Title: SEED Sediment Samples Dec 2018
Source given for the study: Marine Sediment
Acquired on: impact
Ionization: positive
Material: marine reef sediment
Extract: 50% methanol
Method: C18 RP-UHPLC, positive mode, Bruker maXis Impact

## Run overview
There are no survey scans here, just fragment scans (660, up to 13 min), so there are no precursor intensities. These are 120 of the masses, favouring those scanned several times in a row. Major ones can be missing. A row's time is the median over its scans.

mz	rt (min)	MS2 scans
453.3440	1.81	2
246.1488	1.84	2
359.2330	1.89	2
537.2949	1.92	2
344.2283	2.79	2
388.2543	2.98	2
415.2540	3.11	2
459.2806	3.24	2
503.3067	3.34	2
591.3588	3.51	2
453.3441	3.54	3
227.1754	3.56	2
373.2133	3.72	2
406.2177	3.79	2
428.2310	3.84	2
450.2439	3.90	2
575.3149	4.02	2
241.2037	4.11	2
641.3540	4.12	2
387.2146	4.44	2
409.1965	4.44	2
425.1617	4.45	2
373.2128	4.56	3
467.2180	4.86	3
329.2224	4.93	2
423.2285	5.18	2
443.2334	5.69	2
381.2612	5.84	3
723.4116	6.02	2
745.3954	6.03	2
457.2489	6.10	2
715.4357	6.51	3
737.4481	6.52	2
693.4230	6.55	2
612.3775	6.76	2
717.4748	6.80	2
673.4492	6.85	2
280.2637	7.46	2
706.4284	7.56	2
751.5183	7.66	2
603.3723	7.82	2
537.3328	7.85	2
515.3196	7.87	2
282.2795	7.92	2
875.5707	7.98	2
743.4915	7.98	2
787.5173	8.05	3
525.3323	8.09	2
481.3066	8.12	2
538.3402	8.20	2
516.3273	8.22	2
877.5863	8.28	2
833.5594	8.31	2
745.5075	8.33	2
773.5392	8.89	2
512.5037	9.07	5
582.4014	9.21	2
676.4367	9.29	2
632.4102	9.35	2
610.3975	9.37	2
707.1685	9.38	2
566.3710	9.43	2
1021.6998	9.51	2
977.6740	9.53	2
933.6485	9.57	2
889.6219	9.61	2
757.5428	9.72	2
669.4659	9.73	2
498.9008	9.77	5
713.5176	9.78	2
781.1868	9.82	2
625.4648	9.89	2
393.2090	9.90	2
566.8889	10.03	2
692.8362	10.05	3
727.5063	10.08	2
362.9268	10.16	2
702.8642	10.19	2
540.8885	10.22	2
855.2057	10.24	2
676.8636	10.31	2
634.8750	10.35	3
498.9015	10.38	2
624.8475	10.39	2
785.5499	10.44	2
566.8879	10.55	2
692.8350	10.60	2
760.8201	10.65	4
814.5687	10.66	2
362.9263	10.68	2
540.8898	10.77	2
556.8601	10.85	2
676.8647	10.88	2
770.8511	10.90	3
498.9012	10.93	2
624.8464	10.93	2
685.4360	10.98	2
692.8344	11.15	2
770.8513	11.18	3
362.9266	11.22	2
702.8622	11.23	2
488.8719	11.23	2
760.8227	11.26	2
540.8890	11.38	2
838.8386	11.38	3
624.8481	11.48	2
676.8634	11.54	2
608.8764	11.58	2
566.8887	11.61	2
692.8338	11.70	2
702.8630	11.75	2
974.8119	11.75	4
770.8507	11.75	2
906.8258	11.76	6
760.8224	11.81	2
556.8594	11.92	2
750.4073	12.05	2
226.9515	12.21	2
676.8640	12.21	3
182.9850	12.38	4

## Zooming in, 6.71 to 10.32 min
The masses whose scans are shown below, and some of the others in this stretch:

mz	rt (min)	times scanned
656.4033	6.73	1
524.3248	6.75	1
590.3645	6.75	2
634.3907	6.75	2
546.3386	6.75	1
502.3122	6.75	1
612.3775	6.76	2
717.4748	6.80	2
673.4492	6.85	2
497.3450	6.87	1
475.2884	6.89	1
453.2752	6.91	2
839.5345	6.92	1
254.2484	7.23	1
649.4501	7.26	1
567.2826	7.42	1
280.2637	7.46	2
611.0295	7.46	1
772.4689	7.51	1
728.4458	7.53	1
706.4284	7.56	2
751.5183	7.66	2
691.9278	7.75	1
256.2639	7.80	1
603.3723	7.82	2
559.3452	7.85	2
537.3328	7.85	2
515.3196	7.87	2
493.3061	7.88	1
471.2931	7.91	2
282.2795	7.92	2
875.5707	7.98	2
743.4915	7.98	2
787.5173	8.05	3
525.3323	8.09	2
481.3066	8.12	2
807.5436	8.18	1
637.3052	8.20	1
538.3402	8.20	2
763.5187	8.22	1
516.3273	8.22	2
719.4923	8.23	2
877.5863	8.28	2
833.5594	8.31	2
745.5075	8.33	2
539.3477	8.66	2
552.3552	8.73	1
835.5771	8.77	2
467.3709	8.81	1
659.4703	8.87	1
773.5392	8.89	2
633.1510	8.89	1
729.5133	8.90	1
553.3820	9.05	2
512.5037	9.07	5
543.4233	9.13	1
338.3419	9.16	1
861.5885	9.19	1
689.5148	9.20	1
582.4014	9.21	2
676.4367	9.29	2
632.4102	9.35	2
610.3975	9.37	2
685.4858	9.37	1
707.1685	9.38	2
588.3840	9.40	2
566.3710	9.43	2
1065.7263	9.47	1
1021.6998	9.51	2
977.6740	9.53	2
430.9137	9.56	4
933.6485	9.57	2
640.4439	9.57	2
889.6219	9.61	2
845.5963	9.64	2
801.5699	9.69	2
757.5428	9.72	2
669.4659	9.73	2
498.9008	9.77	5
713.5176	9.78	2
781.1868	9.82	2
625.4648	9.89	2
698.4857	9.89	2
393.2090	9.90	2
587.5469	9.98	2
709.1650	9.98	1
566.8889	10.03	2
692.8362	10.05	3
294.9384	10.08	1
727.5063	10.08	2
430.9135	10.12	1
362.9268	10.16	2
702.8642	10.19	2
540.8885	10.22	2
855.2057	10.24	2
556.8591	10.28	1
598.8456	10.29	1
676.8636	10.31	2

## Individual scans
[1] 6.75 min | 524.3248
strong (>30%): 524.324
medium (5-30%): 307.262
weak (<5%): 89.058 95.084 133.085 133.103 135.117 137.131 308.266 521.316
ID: Small ions: 135.117 C10H15+.

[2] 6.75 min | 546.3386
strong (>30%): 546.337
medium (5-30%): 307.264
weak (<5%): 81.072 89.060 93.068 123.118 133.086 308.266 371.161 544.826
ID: Small ions: 133.086 C6H13O3+, 89.060 C4H9O2+. Possible markers: 133.086 (polyethylene glycol unit), 89.060 (polyethylene glycol unit).

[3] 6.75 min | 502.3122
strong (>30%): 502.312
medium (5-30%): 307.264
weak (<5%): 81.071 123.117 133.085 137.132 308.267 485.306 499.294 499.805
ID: Small ions: 137.132 C10H17+, 123.117 C9H15+.

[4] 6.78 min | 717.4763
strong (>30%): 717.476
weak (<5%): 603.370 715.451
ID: Tentative composition C44H66N2O4P+. A better scan would help confirm this.

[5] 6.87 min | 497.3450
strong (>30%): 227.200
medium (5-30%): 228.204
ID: Candidate ion formulas, none certain: C26H50NaO7+ 0.22.

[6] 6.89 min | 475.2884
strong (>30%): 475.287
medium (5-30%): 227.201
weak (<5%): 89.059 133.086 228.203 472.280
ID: Small ions: 133.086 C6H13O3+. Candidate ion formulas, none certain: C28H43O4S+ 0.24.

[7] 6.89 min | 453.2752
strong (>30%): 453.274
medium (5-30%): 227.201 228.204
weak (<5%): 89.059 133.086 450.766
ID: Tentatively Repaglinide, CCOc1cc(CC(=O)NC(CC(C)C)c2ccccc2N2CCCCC2)ccc1C(=O)O (C27H36N2O4, [M+H]+). A better scan would help confirm this. (p = 0.56).
Candidates for C27H36N2O4 [M+H]+, with the chance of each: Repaglinide, CCOc1cc(CC(=O)NC(CC(C)C)c2ccccc2N2CCCCC2)ccc1C(=O)O, p=0.56; something else, p=0.44
Peaks: 453.274 = C27H37N2O4+ (precursor); 227.201 = C14H27O2+

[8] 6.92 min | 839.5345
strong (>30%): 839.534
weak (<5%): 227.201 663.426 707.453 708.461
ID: Tentatively CCCCCCCCCCCC(=O)OCCOCCOCCOCCOCCOCCOCCOCCOCCOCCOCCOCCOCCOCCO or a related isomer (C40H80O16, [M+Na]+). (p = 0.54).
Peaks: 839.534 = C40H80NaO16+ (precursor); 707.453 = C34H68NaO13+ loss of C6H12O3; 663.426 = C32H64NaO12+ loss of C8H16O4; 227.201 = C14H27O2+

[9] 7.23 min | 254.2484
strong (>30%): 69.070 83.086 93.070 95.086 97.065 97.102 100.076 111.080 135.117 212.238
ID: Likely formula C16H31NO ([M+H]+, ion C16H32NO+). (p = 0.73). Class: Fatty Acyls.
Peaks: 135.117 = C10H15+; 111.080 = C7H11O+ loss of C9H21N; 100.076 = C5H10NO+ loss of C11H22; 97.102 = C7H13+ loss of C9H19NO; 97.065 = C6H9O+ loss of C10H23N; 95.086 = C7H11+ loss of C9H21NO; 93.070 = C7H9+; 83.086 = C6H11+ loss of C10H21NO; 69.070 = C5H9+ loss of C11H23NO

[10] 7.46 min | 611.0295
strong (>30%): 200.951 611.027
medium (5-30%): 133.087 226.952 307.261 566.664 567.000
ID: Reads as inorganic or metal-containing ion. (p = 0.80)

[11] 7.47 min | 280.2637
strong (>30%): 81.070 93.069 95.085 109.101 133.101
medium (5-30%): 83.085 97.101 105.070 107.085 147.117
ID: A weak lead: FA 18:2 amide, C18H33NO, [M+H]+. (p = 0.56).
Peaks: 147.117 = C11H15+; 133.101 = C10H13+; 109.101 = C8H13+ loss of C10H21NO; 107.085 = C8H11+ loss of C10H23NO; 105.070 = C8H9+; 97.101 = C7H13+ loss of C11H21NO; 95.085 = C7H11+ loss of C11H23NO; 93.069 = C7H9+ loss of C11H25NO; 83.085 = C6H11+ loss of C12H23NO; 81.070 = C6H9+ loss of C12H25NO

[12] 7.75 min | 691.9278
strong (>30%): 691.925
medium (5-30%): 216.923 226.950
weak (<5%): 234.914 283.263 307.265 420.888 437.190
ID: Reads as inorganic or metal-containing ion. (p = 0.65)

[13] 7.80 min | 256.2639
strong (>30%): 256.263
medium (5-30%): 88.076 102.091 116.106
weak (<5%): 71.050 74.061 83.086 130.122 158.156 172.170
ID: Likely Palmitamide, CCCCCCCCCCCCCCCC(N)=O or a close isomer (C16H33NO, [M+H]+). (p = 0.74). Class: Fatty Acyls.
Peaks: 256.263 = C16H34NO+ (precursor); 172.170 = C10H22NO+ loss of C6H12; 130.122 = C7H16NO+ loss of C9H18; 116.106 = C6H14NO+ loss of C10H20; 102.091 = C5H12NO+ loss of C11H22; 88.076 = C4H10NO+ loss of C12H24; 83.086 = C6H11+ loss of C10H23NO

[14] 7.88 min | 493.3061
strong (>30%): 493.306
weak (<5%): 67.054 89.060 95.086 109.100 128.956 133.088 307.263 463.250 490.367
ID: Tentative composition C30H41N2O4+. A better scan would help confirm this. (p = 0.76).
Peaks: 493.306 = C30H41N2O4+ (precursor); 307.263 = C20H35O2+ loss of C10H6N2O2; 109.100 = C8H13+; 95.086 = C7H11+; 67.054 = C5H7+

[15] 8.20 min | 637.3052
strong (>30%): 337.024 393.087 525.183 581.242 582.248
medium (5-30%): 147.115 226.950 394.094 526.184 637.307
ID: Tentative composition C33H51O8P2+. (p = 0.58).
Candidates for C33H50O8P2 [M+H]+, with the chance of each: CC(C)(C)c1ccc(OP2(=O)OCC3(CO2)COP(=O)(Oc2ccc(C(C)(C)C)cc2C(C)(C)C)OC3)c(C(C)(C)C)c1, p=0.47; something else, p=0.53
Peaks: 637.307 = C33H51O8P2+ (precursor); 581.242 = C29H43O8P2+ loss of C4H8; 337.024 = C11H15O8P2+

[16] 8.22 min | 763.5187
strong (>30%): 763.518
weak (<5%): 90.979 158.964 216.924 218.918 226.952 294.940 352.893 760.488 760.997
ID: Tentative composition C38H76NaO13+. A better scan would help confirm this.

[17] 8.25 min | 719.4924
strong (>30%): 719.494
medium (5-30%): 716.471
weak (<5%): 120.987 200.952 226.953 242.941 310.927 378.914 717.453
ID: Tentative composition C36H72NaO12+. Another ion of the same compound would help confirm this.

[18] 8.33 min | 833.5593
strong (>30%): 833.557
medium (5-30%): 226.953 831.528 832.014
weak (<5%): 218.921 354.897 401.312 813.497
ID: Tentative composition C42H82NaO14+. Another ion of the same compound would help confirm this.

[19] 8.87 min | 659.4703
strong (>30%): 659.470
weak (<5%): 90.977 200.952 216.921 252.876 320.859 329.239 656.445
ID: Tentative composition C34H68NaO10+. Another ion of the same compound would help confirm this.

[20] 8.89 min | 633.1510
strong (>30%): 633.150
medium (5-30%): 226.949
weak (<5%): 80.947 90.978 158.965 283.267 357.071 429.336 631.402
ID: Tentative composition C33H31Cl2N4O3S+. A better scan would help confirm this. (p = 0.64).
Candidates for C33H30Cl2N4O3S [M+H]+, with the chance of each: Cc1cc(C)c(C2C(C#N)=C(N)N(c3ccc(Cl)c([N+](=O)[O-])c3)C3=C2C(=O)CC(C)(C)C3)cc1CSc1ccc(Cl)cc1, p=0.07; Cc1cc(CSc2ccc(Cl)cc2)c(C)c(C2C(C#N)=C(N)N(c3cc([N+](=O)[O-])ccc3Cl)C3=C2C(=O)CC(C)(C)C3)c1, p=0.04; Cc1cc(C)c(C2C(C#N)=C(N)N(c3cc([N+](=O)[O-])ccc3Cl)C3=C2C(=O)CC(C)(C)C3)cc1CSc1ccc(Cl)cc1, p=0.03; Cc1cc(C)c(C2C(C#N)=C(N)N(c3ccc(Cl)cc3[N+](=O)[O-])C3=C2C(=O)CC(C)(C)C3)cc1CSc1ccc(Cl)cc1, p=0.03; something else, p=0.83
Peaks: 633.150 = C33H31Cl2N4O3S+ (precursor); 158.965 = C4H2ClN3S+•

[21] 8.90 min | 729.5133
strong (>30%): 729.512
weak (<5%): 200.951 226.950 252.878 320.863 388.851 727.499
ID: Tentative composition C38H74NaO11+. Another ion of the same compound would help confirm this.

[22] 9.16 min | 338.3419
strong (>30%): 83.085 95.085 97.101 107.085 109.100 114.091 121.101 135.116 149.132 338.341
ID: Likely formula C22H43NO ([M+H]+, ion C22H44NO+). (p = 0.96). Class: Fatty Acyls.
Peaks: 338.341 = C22H44NO+ (precursor); 149.132 = C11H17+; 135.116 = C10H15+; 121.101 = C9H13+; 114.091 = C6H12NO+; 109.100 = C8H13+; 107.085 = C8H11+; 97.101 = C7H13+; 95.085 = C7H11+; 83.085 = C6H11+

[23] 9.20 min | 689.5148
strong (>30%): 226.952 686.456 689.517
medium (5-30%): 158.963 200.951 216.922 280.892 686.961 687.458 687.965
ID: Reads as inorganic or metal-containing ion. (p = 0.80)

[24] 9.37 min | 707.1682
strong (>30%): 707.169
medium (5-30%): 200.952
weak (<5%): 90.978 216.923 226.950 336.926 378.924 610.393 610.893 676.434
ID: Reads as siloxane background ion. A better scan would help confirm this. (p = 0.93)

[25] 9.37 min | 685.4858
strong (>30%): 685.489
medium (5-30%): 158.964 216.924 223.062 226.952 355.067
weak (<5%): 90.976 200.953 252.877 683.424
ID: Reads as siloxane background ion. A better scan would help confirm this. (p = 0.93)

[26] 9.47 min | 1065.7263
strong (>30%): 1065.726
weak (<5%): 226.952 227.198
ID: Tentative composition C56H105O18+. Another ion of the same compound would help confirm this.

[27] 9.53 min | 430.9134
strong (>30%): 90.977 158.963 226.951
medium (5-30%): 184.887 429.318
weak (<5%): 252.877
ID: Reads as salt cluster ion. (p = 0.84)

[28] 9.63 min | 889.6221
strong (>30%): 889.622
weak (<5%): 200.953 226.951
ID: Tentative composition C46H90NaO14+. A better scan would help confirm this.

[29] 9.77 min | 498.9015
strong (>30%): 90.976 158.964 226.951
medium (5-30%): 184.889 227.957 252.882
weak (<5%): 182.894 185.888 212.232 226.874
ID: Reads as salt cluster ion. (p = 0.96)

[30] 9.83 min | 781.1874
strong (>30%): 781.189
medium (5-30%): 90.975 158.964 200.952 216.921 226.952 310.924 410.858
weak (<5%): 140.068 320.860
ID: Reads as siloxane background ion. A better scan would help confirm this. (p = 0.93)

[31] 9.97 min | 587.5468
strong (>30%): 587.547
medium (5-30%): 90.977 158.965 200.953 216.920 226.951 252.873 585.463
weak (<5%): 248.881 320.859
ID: Reads as inorganic or metal-containing ion. (p = 0.80)

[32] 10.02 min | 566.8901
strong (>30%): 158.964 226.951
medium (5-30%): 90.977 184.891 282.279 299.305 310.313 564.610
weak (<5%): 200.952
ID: Reads as salt cluster ion. (p = 0.82)

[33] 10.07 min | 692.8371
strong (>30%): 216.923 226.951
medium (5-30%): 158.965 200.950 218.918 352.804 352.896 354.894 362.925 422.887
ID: Reads as inorganic or metal-containing ion. (p = 0.80)

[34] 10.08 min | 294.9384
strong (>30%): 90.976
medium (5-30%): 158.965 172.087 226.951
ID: Reads as salt cluster ion. (p = 0.80)

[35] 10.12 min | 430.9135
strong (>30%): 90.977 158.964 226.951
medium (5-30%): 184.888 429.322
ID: Reads as salt cluster ion. (p = 0.84)

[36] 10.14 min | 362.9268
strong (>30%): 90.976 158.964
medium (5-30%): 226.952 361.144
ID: Reads as salt cluster ion. (p = 0.80)

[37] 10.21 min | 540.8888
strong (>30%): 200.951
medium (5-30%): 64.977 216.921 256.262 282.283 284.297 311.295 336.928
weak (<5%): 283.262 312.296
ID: Reads as inorganic or metal-containing ion. (p = 0.80)

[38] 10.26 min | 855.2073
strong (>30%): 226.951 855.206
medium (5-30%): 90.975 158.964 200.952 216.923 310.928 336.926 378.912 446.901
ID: Reads as siloxane background ion. A better scan would help confirm this. (p = 0.93)

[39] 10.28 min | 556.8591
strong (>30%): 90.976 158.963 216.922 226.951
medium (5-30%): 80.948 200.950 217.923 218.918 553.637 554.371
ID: Reads as inorganic or metal-containing ion. (p = 0.80)

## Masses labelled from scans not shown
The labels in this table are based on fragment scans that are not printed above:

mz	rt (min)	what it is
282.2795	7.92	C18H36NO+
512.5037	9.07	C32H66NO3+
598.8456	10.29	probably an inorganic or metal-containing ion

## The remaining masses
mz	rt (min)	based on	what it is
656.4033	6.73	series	probably an ethoxylated polymer, one of a series 44.026 Da apart in neutral mass
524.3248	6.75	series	probably an ethoxylated polymer, one of a series 44.026 Da apart in neutral mass
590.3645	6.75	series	probably an ethoxylated polymer, one of a series 44.026 Da apart in neutral mass
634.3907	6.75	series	probably an ethoxylated polymer, one of a series 44.026 Da apart in neutral mass
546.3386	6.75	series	probably an ethoxylated polymer, one of a series 44.026 Da apart in neutral mass
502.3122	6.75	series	probably an ethoxylated polymer, one of a series 44.026 Da apart in neutral mass
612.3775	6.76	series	probably an ethoxylated polymer, one of a series 44.026 Da apart in neutral mass
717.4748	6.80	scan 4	tentatively C44H66N2O4P+
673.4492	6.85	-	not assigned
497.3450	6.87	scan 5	not assigned
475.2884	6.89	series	probably an ethoxylated polymer, one of a series 44.026 Da apart in neutral mass
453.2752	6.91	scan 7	tentatively Repaglinide, C27H36N2O4 [M+H]+
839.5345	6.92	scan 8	tentatively CCCCCCCCCCCC(=O)OCCOCCOCCOCCOCCOCCOCCOCCOCCOCCOCCOCCOCCOCCO or an isomer, C40H80O16 [M+Na]+, usually a lab contaminant
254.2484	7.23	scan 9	probably C16H31NO [M+H]+
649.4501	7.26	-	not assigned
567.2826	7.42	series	probably an ethoxylated polymer, one of a series 44.026 Da apart in neutral mass
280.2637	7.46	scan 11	tentatively FA 18:2 amide, C18H33NO [M+H]+
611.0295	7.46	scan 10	probably an inorganic or metal-containing ion
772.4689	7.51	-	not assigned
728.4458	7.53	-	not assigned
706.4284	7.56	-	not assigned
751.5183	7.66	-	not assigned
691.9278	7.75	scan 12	probably an inorganic or metal-containing ion
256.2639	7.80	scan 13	likely Palmitamide or an isomer, C16H33NO [M+H]+, usually a lab contaminant
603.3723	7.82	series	probably an ethoxylated polymer, one of a series 44.026 Da apart in neutral mass
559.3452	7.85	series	probably an ethoxylated polymer, one of a series 44.026 Da apart in neutral mass
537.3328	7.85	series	probably an ethoxylated polymer, one of a series 44.026 Da apart in neutral mass
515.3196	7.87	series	probably an ethoxylated polymer, one of a series 44.026 Da apart in neutral mass
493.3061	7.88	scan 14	tentatively C30H41N2O4+
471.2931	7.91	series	probably an ethoxylated polymer, one of a series 44.026 Da apart in neutral mass
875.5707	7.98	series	probably an ethoxylated polymer, one of a series 44.026 Da apart in neutral mass
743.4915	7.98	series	probably an ethoxylated polymer, one of a series 44.026 Da apart in neutral mass
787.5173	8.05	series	probably an ethoxylated polymer, one of a series 44.026 Da apart in neutral mass
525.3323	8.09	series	probably an ethoxylated polymer, one of a series 44.026 Da apart in neutral mass
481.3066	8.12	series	probably an ethoxylated polymer, one of a series 44.026 Da apart in neutral mass
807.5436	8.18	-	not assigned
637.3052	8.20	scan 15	tentatively C33H51O8P2+
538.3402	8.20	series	probably an ethoxylated polymer, one of a series 44.026 Da apart in neutral mass
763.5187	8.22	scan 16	tentatively C38H76NaO13+
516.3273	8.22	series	probably an ethoxylated polymer, one of a series 44.026 Da apart in neutral mass
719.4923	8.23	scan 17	tentatively C36H72NaO12+
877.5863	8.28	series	probably an ethoxylated polymer, one of a series 44.026 Da apart in neutral mass
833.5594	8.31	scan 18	tentatively C42H82NaO14+, in a PEG-type series, so probably a contaminant
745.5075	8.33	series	probably an ethoxylated polymer, one of a series 44.026 Da apart in neutral mass
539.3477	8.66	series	probably an ethoxylated polymer, one of a series 44.026 Da apart in neutral mass
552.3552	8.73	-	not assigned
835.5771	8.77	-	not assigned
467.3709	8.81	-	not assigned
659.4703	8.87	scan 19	tentatively C34H68NaO10+
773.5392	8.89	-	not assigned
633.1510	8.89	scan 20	tentatively C33H31Cl2N4O3S+
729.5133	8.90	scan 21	tentatively C38H74NaO11+
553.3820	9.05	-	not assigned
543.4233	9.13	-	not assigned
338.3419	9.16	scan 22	probably C22H43NO [M+H]+
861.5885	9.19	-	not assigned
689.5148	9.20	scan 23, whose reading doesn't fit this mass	not assigned
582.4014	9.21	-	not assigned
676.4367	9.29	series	probably an ethoxylated polymer, one of a series 44.026 Da apart in neutral mass
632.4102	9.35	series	probably an ethoxylated polymer, one of a series 44.026 Da apart in neutral mass
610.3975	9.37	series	probably an ethoxylated polymer, one of a series 44.026 Da apart in neutral mass
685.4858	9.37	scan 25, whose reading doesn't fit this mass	not assigned
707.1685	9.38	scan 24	probably a siloxane background ion
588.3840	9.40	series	probably an ethoxylated polymer, one of a series 44.026 Da apart in neutral mass
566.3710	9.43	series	probably an ethoxylated polymer, one of a series 44.026 Da apart in neutral mass
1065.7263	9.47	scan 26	tentatively C56H105O18+, in a PEG-type series, so probably a contaminant
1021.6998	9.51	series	probably an ethoxylated polymer, one of a series 44.026 Da apart in neutral mass
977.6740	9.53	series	probably an ethoxylated polymer, one of a series 44.026 Da apart in neutral mass
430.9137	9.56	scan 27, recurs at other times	probably a salt cluster ion (perhaps background, or a peak's tail)
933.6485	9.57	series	probably an ethoxylated polymer, one of a series 44.026 Da apart in neutral mass
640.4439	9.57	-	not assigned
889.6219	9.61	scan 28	tentatively C46H90NaO14+, in a PEG-type series, so probably a contaminant
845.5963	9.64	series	probably an ethoxylated polymer, one of a series 44.026 Da apart in neutral mass
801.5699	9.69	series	probably an ethoxylated polymer, one of a series 44.026 Da apart in neutral mass
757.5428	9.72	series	probably an ethoxylated polymer, one of a series 44.026 Da apart in neutral mass
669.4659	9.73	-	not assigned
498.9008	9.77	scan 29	probably a salt cluster ion
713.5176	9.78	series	probably an ethoxylated polymer, one of a series 44.026 Da apart in neutral mass
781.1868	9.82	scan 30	probably a siloxane background ion
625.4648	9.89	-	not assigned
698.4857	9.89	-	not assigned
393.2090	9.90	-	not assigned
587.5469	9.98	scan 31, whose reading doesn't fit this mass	not assigned
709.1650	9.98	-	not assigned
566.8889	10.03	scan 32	probably a salt cluster ion
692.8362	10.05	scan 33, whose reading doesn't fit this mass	not assigned
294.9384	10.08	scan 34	probably a salt cluster ion
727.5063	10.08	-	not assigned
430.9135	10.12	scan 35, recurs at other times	probably a salt cluster ion (perhaps background, or a peak's tail)
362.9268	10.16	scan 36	probably a salt cluster ion
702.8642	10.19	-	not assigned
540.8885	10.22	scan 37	probably an inorganic or metal-containing ion
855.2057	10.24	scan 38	probably a siloxane background ion
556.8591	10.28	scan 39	probably an inorganic or metal-containing ion
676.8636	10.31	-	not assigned